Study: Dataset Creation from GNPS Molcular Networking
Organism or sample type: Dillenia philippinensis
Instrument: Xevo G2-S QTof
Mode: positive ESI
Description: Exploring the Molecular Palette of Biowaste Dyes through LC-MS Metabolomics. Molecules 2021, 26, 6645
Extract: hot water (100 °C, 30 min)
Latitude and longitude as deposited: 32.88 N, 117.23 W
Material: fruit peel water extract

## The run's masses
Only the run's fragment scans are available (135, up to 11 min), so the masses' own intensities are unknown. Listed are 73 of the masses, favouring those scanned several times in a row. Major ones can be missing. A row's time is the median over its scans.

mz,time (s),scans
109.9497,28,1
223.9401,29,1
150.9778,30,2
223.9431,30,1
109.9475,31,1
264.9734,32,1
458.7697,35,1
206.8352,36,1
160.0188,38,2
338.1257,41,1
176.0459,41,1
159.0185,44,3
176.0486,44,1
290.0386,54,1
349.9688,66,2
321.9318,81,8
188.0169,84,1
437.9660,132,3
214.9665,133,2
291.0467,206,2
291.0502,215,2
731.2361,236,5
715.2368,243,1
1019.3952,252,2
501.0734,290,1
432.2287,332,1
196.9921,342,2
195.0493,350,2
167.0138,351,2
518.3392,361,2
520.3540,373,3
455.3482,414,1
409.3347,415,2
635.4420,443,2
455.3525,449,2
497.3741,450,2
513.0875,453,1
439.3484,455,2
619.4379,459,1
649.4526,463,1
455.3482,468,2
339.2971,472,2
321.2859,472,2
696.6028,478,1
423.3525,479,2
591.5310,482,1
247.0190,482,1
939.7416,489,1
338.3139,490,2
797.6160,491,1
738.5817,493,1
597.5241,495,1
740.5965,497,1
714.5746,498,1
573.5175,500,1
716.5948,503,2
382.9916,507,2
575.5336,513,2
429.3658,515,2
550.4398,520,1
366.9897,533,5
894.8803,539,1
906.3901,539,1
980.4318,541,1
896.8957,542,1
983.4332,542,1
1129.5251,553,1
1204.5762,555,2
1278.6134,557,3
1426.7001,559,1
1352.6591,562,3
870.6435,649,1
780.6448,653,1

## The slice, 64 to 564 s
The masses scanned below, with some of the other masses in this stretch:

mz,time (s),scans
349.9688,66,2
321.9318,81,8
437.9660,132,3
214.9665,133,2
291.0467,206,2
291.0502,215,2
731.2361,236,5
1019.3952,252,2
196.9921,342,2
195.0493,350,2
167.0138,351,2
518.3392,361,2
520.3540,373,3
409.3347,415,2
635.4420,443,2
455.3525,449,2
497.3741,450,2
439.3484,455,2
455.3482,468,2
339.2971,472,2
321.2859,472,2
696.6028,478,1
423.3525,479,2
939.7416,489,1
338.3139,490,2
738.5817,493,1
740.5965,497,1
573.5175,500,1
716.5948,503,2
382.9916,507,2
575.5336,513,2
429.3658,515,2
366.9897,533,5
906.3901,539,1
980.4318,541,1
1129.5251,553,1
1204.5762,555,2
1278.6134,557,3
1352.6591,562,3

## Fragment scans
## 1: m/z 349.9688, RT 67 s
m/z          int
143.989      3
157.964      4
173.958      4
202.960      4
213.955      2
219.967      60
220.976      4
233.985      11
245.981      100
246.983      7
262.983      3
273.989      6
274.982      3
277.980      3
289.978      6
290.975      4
Likely inorganic or metal-containing ion.

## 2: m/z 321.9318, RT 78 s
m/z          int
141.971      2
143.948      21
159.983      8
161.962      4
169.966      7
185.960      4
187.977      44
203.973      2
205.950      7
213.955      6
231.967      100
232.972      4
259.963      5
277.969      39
Likely inorganic or metal-containing ion.

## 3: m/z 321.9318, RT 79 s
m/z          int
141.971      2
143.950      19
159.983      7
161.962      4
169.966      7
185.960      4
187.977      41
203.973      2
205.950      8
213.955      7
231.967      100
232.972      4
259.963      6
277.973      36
Likely inorganic or metal-containing ion.

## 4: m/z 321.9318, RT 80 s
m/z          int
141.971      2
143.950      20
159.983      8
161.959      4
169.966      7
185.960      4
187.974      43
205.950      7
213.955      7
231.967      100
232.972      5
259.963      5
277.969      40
Likely inorganic or metal-containing ion.

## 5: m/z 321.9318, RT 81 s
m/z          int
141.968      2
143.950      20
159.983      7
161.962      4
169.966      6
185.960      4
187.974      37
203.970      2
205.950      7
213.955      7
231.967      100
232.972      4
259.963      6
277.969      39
Likely inorganic or metal-containing ion.

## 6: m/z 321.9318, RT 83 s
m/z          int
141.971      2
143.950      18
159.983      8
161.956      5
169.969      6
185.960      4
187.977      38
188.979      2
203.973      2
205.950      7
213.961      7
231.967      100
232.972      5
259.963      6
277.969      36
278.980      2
Likely inorganic or metal-containing ion.

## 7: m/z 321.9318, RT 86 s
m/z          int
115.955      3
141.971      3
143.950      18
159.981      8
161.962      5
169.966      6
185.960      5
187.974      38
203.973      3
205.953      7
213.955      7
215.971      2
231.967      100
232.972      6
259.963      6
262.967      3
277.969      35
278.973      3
Likely inorganic or metal-containing ion.

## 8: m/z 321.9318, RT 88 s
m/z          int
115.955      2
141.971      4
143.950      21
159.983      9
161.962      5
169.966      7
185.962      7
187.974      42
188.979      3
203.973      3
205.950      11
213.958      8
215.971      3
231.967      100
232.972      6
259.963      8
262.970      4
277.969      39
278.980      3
Likely inorganic or metal-containing ion.

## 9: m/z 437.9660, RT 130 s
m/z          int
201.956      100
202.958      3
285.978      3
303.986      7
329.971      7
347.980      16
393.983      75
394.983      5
Likely inorganic or metal-containing ion.

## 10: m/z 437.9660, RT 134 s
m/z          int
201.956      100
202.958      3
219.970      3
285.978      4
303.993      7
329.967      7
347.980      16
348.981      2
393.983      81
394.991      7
Likely inorganic or metal-containing ion.

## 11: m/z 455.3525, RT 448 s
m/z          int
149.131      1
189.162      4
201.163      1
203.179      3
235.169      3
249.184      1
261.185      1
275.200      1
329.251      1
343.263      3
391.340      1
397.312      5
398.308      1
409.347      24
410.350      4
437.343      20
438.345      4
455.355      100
Ion C30H47O3+, likely [M+H]+ of C30H46O3; structure open.
Peaks: m/z 189.162 C14H21+ | m/z 201.163 C15H21+ | m/z 203.179 C15H23+ | m/z 235.169 C15H23O2+ | m/z 249.184 C16H25O2+ | m/z 261.185 C17H25O2+ | m/z 343.263 C23H35O2+ | m/z 397.312 C27H41O2+ (loss of C3H6O) | m/z 409.347 C29H45O+ (loss of CH2O2) | m/z 437.343 C30H45O2+ (loss of H2O)
Chance of each structure: 5% oleanonic acid, CC1(C)CCC2(C(=O)O)CCC3(C)C(=CCC4C5(C)CCC(=O)C(C)(C)C5CCC43C)C2C1 as [M+H]+ | 5% Ursonic acid, CC1CCC2(C(=O)O)CCC3(C)C(=CCC4C5(C)CCC(=O)C(C)(C)C5CCC43C)C2C1C as [M+H]+ | 3% Hederagenin, CC1(C)CCC2(C(=O)O)CCC3(C)C(=CCC4C5(C)CCC(O)C(C)(CO)C5CCC43C)C2C1 as [M+H-H2O]+ | 87% other

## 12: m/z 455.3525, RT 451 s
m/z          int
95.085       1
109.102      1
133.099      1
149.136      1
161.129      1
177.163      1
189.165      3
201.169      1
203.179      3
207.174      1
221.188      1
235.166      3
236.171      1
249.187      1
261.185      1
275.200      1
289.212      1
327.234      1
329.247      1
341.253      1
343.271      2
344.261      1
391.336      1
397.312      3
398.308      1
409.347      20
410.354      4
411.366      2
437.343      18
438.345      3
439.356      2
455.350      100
Ion C30H47O3+, likely [M+H]+ of C30H46O3; structure open.
Peaks: m/z 203.179 C15H23+ | m/z 235.166 C15H23O2+ | m/z 261.185 C17H25O2+ | m/z 275.200 C18H27O2+ | m/z 329.247 C22H33O2+ | m/z 391.336 C29H43+ (loss of CH2O2 + H2O) | m/z 397.312 C27H41O2+ (loss of C3H6O) | m/z 409.347 C29H45O+ (loss of CH2O2) | m/z 437.343 C30H45O2+ (loss of H2O) | m/z 455.350 C30H47O3+ precursor
Chance of each structure: 5% oleanonic acid, CC1(C)CCC2(C(=O)O)CCC3(C)C(=CCC4C5(C)CCC(=O)C(C)(C)C5CCC43C)C2C1 as [M+H]+ | 5% Ursonic acid, CC1CCC2(C(=O)O)CCC3(C)C(=CCC4C5(C)CCC(=O)C(C)(C)C5CCC43C)C2C1C as [M+H]+ | 3% Hederagenin, CC1(C)CCC2(C(=O)O)CCC3(C)C(=CCC4C5(C)CCC(O)C(C)(CO)C5CCC43C)C2C1 as [M+H-H2O]+ | 87% other

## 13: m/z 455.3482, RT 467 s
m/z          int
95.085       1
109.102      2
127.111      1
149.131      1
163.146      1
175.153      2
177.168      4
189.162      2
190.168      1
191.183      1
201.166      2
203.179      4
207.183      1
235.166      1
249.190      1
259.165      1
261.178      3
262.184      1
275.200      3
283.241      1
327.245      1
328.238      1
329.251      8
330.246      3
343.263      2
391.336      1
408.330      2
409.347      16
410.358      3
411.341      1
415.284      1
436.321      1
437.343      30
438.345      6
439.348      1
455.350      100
The ion is C30H47O3+.
Peaks: m/z 109.102 C8H13+ | m/z 189.162 C14H21+ | m/z 203.179 C15H23+ | m/z 235.166 C15H23O2+ | m/z 275.200 C18H27O2+ | m/z 343.263 C23H35O2+ | m/z 391.336 C29H43+ (loss of CH2O2 + H2O) | m/z 409.347 C29H45O+ (loss of CH2O2) | m/z 437.343 C30H45O2+ (loss of H2O) | m/z 455.350 C30H47O3+ precursor
Chance of each structure: 7% Hederagenin, CC1(C)CCC2(C(=O)O)CCC3(C)C(=CCC4C5(C)CCC(O)C(C)(CO)C5CCC43C)C2C1 as [M+H-H2O]+ | 5% C=C(C)C1CCC2(C)C(CC=C3C4CC(C)(C)CCC4(C(=O)O)CCC32C)C1(C)CCC=O as [M+H]+ | 3% 3-Hydroxy-11-ursen-28,13-olide, CC1CCC23CCC4(C)C5(C)CCC6C(C)(C)C(O)CCC6(C)C5C=CC4(OC2=O)C3C1C as [M+H]+ | 85% other

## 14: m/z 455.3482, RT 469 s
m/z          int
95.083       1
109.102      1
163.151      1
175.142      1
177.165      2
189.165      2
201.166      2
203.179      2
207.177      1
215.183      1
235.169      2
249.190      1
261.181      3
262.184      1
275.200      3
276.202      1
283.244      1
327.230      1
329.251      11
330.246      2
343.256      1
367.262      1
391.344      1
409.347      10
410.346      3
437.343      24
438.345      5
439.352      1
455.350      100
Tentative composition C30H47O3+.
Peaks: m/z 203.179 C15H23+ | m/z 235.169 C15H23O2+ | m/z 261.181 C17H25O2+ | m/z 275.200 C18H27O2+ | m/z 409.347 C29H45O+ (loss of CH2O2) | m/z 437.343 C30H45O2+ (loss of H2O) | m/z 455.350 C30H47O3+ precursor
Chance of each structure: 15% fatsicarpain D, CC1(C)CCC2(C(=O)O)CCC3(C)C(=CC=C4C5(C)CCC(O)C(C)(C)C5CCC43C)C2C1 as [M+H]+ | 13% Katononic acid, CC1(C(=O)O)CCC2(C)CCC3(C)C(=CCC4C5(C)CCC(=O)C(C)(C)C5CCC43C)C2C1 as [M+H]+ | 7% Hederagenin, CC1(C)CCC2(C(=O)O)CCC3(C)C(=CCC4C5(C)CCC(O)C(C)(CO)C5CCC43C)C2C1 as [M+H-H2O]+ | 6% CC1(C(=O)O)CCC2(C)CCC3(C)C(=CCC4C5(C)C(=O)CCC(C)(C)C5CCC43C)C2C1 as [M+H]+ | 59% other

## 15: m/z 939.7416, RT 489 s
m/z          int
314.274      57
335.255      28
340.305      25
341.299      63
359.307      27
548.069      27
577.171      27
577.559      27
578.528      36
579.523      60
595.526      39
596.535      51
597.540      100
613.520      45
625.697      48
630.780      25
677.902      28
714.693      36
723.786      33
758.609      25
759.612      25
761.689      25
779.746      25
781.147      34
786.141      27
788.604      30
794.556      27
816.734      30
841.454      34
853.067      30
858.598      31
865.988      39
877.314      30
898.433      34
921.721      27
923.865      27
Tentative composition C60H100NaO6+. This ion alone may not settle the call.

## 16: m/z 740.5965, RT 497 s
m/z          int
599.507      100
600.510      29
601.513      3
Tentative composition C43H83NO6P+. This ion alone may not settle the call.

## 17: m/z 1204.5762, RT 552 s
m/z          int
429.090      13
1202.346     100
Likely siloxane background ion. A better scan would help confirm this.

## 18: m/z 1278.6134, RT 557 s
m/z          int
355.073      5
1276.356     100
Likely siloxane background ion. A better scan would help confirm this.

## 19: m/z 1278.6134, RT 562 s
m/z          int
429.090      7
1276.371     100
Likely siloxane background ion. A better scan would help confirm this.

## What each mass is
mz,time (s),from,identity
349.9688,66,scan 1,probably an inorganic or metal-containing ion
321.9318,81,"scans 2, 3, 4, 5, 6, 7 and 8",probably an inorganic or metal-containing ion
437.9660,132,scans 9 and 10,probably an inorganic or metal-containing ion
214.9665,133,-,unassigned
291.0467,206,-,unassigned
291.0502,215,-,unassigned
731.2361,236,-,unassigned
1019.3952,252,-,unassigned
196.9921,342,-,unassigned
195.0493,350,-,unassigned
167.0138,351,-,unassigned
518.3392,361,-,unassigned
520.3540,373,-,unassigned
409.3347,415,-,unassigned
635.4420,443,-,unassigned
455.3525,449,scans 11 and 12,probably C30H46O3 [M+H]+
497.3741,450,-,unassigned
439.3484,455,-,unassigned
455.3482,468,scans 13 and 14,C30H47O3+
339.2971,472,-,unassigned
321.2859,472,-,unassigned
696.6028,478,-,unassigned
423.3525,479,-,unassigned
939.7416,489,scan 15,tentatively C60H100NaO6+
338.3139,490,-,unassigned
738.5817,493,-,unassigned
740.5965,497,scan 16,tentatively C43H83NO6P+
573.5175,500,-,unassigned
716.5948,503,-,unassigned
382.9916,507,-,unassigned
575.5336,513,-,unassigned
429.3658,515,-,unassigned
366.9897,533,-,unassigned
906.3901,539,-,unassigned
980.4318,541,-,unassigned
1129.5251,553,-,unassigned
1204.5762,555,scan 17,probably a siloxane background ion
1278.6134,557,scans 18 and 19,probably a siloxane background ion
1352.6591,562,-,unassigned